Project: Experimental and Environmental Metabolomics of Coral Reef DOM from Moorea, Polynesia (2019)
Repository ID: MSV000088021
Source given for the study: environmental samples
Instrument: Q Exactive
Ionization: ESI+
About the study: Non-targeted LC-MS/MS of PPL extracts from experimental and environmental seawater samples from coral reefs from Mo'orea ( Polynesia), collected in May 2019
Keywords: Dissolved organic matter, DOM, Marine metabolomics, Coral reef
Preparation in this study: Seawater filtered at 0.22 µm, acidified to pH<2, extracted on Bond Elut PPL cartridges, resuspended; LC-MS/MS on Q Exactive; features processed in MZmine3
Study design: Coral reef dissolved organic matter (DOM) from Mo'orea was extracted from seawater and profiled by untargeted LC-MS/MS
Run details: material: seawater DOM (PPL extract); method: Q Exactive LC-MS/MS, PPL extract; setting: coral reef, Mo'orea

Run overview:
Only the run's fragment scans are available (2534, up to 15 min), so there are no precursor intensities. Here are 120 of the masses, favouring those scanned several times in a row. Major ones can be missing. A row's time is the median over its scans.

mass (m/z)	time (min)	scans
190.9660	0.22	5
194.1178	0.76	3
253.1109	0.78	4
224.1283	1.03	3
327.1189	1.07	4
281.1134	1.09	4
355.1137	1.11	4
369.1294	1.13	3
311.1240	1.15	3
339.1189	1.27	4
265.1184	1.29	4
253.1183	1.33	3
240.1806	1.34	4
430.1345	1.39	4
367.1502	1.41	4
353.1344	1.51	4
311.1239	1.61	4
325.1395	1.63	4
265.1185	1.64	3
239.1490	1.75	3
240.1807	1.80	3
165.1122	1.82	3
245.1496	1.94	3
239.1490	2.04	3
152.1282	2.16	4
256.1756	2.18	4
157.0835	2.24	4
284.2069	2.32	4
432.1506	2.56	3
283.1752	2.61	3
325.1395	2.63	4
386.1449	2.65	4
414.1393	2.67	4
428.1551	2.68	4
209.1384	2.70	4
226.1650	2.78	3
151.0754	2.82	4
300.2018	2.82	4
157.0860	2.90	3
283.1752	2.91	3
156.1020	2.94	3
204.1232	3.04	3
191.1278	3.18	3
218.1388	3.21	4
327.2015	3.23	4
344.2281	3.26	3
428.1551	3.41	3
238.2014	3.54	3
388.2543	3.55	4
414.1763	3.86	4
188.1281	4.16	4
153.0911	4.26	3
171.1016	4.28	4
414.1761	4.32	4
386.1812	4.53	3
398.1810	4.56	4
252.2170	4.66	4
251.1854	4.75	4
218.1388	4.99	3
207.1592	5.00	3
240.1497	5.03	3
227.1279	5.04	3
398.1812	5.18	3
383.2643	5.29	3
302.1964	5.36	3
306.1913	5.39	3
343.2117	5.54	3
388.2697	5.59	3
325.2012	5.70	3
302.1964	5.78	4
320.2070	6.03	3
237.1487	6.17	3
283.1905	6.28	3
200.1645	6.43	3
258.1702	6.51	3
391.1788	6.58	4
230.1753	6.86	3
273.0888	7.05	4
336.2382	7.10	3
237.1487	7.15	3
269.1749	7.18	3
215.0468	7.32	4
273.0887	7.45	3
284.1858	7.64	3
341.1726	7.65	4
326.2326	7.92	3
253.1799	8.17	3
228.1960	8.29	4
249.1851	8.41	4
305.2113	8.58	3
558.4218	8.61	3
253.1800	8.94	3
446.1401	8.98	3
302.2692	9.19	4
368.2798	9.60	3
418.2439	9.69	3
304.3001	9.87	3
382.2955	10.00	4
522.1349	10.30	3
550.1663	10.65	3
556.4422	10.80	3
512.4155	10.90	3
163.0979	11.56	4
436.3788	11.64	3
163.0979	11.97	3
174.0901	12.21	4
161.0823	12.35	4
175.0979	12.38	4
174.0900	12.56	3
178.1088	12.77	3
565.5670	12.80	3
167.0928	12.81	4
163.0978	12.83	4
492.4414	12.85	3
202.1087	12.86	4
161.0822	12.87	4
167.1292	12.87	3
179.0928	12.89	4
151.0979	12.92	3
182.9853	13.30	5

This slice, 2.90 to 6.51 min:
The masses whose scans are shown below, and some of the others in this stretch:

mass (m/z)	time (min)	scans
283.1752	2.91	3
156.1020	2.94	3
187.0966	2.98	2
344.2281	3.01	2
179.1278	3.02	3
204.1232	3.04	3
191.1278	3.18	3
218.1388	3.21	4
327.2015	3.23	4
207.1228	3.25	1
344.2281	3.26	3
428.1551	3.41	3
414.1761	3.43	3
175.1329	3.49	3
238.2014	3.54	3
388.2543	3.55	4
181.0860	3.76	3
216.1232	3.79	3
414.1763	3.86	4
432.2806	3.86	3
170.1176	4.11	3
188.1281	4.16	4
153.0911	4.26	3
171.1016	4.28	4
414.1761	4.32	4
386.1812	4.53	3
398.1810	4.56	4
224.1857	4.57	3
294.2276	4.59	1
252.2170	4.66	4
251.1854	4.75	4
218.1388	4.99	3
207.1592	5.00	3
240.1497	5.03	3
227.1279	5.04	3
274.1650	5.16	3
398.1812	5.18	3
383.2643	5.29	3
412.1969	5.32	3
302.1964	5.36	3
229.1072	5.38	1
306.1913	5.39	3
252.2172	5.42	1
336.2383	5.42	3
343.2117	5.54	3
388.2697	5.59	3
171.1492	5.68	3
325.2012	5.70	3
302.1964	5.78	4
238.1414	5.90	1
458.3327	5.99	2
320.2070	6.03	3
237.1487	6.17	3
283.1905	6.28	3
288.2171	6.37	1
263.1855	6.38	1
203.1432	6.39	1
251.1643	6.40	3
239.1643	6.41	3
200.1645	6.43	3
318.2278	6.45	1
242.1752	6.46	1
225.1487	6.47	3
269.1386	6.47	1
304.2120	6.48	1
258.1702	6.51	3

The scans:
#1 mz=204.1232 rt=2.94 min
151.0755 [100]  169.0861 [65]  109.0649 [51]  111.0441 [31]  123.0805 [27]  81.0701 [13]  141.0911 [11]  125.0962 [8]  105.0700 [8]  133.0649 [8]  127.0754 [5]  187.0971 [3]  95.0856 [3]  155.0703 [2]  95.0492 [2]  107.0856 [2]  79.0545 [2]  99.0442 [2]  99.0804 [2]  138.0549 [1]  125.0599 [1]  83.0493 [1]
Composition C9H18NO4+; not identified further. Estimated probability 1.00.

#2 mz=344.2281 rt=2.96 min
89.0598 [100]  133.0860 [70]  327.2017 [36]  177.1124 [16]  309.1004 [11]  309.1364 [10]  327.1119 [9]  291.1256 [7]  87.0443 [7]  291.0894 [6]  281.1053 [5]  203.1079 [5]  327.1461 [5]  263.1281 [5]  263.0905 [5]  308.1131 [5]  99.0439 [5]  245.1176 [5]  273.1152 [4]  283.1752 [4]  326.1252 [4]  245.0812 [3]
heptaethylene glycol, OCCOCCOCCOCCOCCOCCOCCO or a close isomer (C14H30O8, [M+NH4]+). Estimated probability 0.90.
Ranked candidates for C14H30O8 [M+NH4]+: heptaethylene glycol, OCCOCCOCCOCCOCCOCCOCCO 15%; none of these 85%

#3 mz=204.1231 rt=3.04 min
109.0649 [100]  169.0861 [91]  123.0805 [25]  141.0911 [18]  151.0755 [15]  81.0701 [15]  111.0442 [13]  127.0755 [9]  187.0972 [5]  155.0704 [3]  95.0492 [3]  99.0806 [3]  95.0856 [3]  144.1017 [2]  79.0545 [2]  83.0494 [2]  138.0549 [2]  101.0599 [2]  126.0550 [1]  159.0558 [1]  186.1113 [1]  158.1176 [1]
Composition C9H18NO4+; not identified further. Estimated probability 1.00.

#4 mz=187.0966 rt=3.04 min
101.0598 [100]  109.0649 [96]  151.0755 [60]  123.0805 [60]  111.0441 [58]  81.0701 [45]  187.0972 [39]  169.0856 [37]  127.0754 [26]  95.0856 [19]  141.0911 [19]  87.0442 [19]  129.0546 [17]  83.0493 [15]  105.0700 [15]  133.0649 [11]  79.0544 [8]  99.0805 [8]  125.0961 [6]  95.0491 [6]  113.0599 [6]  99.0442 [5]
Composition C9H15O4+; not identified further. Estimated probability 0.98.

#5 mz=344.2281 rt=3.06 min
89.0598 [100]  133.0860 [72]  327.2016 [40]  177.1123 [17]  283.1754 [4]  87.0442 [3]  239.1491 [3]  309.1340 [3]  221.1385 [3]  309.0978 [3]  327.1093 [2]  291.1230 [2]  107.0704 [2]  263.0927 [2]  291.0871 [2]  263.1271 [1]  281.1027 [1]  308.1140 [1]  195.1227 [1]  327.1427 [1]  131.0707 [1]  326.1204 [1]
C14H30O8, seen as [M+NH4]+; assigned to heptaethylene glycol, OCCOCCOCCOCCOCCOCCOCCO. Estimated probability 0.96. Likely class: Organooxygen compounds.
Ranked candidates for C14H30O8 [M+NH4]+: heptaethylene glycol, OCCOCCOCCOCCOCCOCCOCCO 96%; none of these 4%

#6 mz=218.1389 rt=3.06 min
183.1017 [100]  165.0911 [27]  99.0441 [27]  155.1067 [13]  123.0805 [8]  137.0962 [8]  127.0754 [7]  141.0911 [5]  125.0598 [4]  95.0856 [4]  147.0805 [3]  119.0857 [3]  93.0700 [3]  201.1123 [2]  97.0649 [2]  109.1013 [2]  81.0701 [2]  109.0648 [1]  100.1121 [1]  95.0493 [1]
Likely formula C10H16O4 ([M+NH4]+, ion C10H20NO4+). Estimated probability 0.99.
Ranked candidates for C10H16O4 [M+NH4]+: 6,9-dioxo-decanoic acid, CC(=O)CCC(=O)CCCCC(=O)O 12%; none of these 88%

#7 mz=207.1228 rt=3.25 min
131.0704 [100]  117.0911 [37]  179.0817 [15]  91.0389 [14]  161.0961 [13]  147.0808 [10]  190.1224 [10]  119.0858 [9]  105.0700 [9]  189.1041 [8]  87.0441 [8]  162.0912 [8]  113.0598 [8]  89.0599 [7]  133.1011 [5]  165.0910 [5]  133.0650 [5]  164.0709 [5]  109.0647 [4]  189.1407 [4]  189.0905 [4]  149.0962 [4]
Fragments with one fitting formula: 131.0704 C6H11O3+, 117.0911 C6H13O2+, 91.0389 C3H7O3+, 89.0599 C4H9O2+, 87.0441 C4H7O2+. Tentative formulas, best first: C9H19O5+, score 0.41.

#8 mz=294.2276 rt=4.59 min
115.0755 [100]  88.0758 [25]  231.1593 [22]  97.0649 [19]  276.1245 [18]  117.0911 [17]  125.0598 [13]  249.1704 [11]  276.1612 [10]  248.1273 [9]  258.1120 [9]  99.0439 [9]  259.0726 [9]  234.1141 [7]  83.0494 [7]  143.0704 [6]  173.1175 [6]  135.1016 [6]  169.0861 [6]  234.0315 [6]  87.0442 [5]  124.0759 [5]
Losses from the precursor: C2H7N to 249.1704. Tentative composition C14H32NO5+. Estimated probability 0.57.

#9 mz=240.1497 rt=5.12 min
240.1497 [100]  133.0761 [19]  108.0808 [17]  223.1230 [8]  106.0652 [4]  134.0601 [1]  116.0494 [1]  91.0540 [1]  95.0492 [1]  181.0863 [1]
[M+H]+ of Ditolylguanidine (C15H17N3); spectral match. Cc1ccccc1N=C(N)Nc1ccccc1C

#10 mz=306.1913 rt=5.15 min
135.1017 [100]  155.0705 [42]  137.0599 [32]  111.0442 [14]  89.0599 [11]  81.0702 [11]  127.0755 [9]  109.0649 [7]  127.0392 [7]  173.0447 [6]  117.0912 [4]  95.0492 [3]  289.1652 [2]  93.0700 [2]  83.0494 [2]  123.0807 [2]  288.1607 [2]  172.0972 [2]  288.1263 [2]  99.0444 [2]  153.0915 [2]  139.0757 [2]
Likely formula C14H24O6 ([M+NH4]+, ion C14H28NO6+). Estimated probability 0.95.

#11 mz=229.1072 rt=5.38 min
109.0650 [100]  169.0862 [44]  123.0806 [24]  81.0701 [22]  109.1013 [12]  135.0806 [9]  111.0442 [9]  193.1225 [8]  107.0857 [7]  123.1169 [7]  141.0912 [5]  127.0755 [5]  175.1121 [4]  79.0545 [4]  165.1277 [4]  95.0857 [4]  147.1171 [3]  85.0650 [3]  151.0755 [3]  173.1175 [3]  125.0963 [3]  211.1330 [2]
Likely formula C11H16O5 ([M+H]+, ion C11H17O5+). Estimated probability 0.93.

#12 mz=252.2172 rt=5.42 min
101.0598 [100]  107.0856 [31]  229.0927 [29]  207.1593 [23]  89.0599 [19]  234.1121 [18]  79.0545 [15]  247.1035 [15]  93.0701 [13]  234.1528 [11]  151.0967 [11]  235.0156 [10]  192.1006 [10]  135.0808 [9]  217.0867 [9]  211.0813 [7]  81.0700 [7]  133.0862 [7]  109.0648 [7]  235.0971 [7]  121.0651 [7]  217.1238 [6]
Losses from the precursor: C2H7N to 207.1593. Tentative composition C12H30NO4+. Estimated probability 0.64.

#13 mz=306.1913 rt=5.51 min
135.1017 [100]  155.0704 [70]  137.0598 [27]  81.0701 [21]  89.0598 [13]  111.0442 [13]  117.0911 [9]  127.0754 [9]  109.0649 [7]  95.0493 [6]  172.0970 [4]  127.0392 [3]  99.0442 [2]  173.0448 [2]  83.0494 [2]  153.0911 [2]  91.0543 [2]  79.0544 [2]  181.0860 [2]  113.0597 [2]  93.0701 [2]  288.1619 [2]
Likely formula C14H24O6 ([M+NH4]+, ion C14H28NO6+). Estimated probability 0.96.

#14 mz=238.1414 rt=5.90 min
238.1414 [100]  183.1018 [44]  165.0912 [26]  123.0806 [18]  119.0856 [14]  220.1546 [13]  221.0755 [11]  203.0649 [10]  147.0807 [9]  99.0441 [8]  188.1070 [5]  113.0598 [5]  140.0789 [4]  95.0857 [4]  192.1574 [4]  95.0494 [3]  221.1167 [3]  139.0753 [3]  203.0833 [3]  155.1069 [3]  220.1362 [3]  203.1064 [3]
Composition C11H21NNaO3+; not identified further. This ion alone may not settle the call. Estimated probability 0.96.

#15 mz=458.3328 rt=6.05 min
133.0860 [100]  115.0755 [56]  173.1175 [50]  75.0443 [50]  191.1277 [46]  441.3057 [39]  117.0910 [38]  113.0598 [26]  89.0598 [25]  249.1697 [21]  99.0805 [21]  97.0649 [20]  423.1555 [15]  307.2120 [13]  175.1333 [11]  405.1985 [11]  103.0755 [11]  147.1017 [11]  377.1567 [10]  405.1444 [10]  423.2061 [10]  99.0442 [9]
Likely formula C21H44O9 ([M+NH4]+, ion C21H48NO9+). Estimated probability 0.99.

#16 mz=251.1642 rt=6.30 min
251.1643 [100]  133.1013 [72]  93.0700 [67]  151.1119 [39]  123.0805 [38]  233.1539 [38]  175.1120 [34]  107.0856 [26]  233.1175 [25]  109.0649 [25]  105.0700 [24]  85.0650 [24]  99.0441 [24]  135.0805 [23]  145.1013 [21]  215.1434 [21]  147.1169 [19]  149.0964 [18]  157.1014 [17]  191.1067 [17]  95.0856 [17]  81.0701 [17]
Composition C15H23O3+; not identified further. Estimated probability 1.00.

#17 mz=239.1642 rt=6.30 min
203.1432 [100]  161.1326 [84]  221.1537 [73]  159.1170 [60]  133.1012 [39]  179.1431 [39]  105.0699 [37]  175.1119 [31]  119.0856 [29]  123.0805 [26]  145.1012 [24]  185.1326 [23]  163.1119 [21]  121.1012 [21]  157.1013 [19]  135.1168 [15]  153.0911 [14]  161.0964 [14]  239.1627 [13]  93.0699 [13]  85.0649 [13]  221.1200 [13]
Likely formula C14H22O3 ([M+H]+, ion C14H23O3+). Estimated probability 0.73.

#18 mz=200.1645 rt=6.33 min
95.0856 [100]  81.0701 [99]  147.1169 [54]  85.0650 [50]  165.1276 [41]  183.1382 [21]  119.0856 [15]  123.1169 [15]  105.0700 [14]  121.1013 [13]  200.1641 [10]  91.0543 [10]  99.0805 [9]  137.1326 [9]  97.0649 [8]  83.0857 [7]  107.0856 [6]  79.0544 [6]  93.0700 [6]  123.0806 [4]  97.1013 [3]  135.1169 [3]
Composition C11H22NO2+; not identified further. Estimated probability 0.96.

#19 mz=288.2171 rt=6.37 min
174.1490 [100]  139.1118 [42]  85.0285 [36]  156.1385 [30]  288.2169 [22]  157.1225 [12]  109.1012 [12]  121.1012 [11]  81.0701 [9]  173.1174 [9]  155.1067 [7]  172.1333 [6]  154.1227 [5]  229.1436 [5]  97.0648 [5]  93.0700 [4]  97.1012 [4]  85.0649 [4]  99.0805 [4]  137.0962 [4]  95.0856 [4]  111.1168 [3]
Composition C15H30NO4+; not identified further. Estimated probability 0.99.

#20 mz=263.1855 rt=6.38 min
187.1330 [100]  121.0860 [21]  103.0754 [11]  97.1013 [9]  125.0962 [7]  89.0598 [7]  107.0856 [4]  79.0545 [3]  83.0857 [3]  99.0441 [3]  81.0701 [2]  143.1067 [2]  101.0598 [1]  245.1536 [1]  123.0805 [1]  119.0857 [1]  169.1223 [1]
Likely formula C13H26O5 ([M+H]+, ion C13H27O5+). Estimated probability 0.99. Likely class: Fatty Acyls.
Ranked candidates for C13H26O5 [M+H]+: COCCOCCOC(=O)CCCCCCCO (in silico) 17%; none of these 83%

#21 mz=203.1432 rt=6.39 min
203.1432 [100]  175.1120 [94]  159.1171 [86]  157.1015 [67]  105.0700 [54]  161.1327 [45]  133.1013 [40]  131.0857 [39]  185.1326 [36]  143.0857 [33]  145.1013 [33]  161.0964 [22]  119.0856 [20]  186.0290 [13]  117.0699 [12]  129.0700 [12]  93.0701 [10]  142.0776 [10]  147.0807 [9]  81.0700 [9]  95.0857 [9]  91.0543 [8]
Elutes with scan 17, and the two masses fit one molecule, C14H22O3, as [M+H]+ there and [M+H-2H2O]+ here. That would make the ion C14H19O+.

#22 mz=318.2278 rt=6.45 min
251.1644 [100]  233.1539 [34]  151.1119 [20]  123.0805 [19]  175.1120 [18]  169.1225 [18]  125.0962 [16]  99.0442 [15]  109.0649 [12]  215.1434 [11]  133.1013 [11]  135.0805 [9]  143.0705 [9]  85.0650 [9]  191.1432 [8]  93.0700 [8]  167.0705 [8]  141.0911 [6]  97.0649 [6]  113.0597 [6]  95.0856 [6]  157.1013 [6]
Likely formula C16H28O5 ([M+NH4]+, ion C16H32NO5+). Estimated probability 0.91.

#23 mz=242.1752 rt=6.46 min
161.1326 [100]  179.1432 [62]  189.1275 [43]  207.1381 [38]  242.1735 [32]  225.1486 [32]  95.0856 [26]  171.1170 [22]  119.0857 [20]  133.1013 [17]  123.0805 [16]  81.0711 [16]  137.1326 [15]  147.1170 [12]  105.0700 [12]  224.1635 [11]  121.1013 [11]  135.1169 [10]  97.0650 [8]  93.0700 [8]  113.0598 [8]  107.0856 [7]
Composition C13H24NO3+; not identified further. Estimated probability 0.99.

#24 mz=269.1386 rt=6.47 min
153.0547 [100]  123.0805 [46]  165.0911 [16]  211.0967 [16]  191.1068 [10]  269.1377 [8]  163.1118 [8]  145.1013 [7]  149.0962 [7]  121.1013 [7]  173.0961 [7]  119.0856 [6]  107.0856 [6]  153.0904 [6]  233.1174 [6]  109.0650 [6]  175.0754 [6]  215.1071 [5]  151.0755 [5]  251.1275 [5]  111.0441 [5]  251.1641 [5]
Composition C14H21O5+; not identified further. Estimated probability 0.94.

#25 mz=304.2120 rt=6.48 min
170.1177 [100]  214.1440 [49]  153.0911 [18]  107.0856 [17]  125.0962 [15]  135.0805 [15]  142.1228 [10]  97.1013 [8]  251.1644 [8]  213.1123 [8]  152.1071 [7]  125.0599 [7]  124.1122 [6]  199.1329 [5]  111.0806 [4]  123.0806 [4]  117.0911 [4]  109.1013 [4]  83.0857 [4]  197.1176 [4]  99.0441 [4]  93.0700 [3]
Composition C15H30NO5+; not identified further. Estimated probability 0.98. Likely class: Fatty Acyls.

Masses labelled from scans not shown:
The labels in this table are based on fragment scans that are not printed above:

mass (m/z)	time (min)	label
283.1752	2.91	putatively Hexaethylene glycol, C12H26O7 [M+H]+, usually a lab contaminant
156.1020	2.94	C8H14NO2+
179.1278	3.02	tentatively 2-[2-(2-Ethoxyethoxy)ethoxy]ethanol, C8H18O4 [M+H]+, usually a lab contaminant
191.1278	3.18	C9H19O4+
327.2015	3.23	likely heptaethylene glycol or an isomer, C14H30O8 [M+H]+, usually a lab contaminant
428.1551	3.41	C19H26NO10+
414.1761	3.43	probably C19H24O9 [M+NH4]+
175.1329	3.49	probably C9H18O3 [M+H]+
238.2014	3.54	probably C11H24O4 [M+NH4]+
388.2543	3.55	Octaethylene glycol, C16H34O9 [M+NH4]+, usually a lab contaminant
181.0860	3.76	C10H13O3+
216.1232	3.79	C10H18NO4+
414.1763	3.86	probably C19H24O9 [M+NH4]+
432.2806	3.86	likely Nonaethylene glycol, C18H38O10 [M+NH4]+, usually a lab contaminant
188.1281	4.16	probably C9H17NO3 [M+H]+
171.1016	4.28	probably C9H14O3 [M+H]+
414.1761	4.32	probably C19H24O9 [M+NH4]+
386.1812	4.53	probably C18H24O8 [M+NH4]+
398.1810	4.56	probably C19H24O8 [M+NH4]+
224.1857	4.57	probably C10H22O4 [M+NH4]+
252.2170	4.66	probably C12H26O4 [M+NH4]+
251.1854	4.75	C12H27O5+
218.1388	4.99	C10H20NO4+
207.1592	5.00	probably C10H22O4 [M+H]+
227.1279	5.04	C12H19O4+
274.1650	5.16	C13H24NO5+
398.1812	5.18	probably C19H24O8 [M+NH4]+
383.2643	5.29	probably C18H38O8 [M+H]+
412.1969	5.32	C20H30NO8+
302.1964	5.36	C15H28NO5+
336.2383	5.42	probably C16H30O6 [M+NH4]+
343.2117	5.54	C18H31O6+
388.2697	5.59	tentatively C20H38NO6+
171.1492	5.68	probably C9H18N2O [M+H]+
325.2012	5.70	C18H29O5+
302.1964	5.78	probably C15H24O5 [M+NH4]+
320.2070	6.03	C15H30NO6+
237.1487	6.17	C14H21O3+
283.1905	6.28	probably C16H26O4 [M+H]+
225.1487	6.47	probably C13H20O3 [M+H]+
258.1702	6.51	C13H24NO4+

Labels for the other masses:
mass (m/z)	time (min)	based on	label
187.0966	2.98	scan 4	C9H15O4+
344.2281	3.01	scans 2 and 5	heptaethylene glycol or an isomer, C14H30O8 [M+NH4]+, usually a lab contaminant
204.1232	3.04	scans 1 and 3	C9H18NO4+
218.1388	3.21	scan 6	probably C10H16O4 [M+NH4]+
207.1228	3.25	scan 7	unassigned
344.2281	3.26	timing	probably [M+NH4]+ of the molecule that gives 327.2015 (likely heptaethylene glycol or an isomer), usually a lab contaminant
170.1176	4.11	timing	probably [M+H-H2O]+ of the molecule that gives 188.1281 (C9H17NO3)
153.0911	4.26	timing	probably [M+H-H2O]+ of the molecule that gives 171.1016 (C9H14O3)
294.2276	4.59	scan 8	tentatively C14H32NO5+
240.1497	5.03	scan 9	putatively Ditolylguanidine, C15H17N3 [M+H]+, usually a lab contaminant
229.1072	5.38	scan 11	probably C11H16O5 [M+H]+
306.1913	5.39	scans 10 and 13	probably C14H24O6 [M+NH4]+
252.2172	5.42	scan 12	tentatively C12H30NO4+
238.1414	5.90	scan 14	probably C11H21NNaO3+
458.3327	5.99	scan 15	probably C21H44O9 [M+NH4]+
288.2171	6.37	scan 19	C15H30NO4+
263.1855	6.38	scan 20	probably C13H26O5 [M+H]+
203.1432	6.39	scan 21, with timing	probably [M+H-2H2O]+ of the molecule that gives 239.1643 (C14H22O3)
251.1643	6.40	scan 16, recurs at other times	C15H23O3+ (perhaps background, or a peak's tail)
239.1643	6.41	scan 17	probably C14H22O3 [M+H]+
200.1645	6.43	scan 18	C11H22NO2+
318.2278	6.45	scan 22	probably C16H28O5 [M+NH4]+
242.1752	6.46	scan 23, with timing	probably [M+NH4]+ of the molecule that gives 225.1487 (C13H20O3)
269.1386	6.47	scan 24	C14H21O5+
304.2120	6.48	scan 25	C15H30NO5+

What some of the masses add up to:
- At 3.23 min, 2 masses probably come from one molecule, likely heptaethylene glycol or an isomer (C14H30O8), usually a lab contaminant: 327.2015 [M+H]+ and 344.2281 [M+NH4]+.
- At 4.16 min, 2 masses probably come from one molecule, C9H17NO3: 188.1281 [M+H]+ and 170.1176 [M+H-H2O]+.
- At 4.28 min, 2 masses probably come from one molecule, C9H14O3: 171.1016 [M+H]+ and 153.0911 [M+H-H2O]+.
- At 6.41 min, 2 masses probably come from one molecule, C14H22O3: 239.1643 [M+H]+ and 203.1432 [M+H-2H2O]+.
- At 6.47 min, 2 masses probably come from one molecule, C13H20O3: 225.1487 [M+H]+ and 242.1752 [M+NH4]+.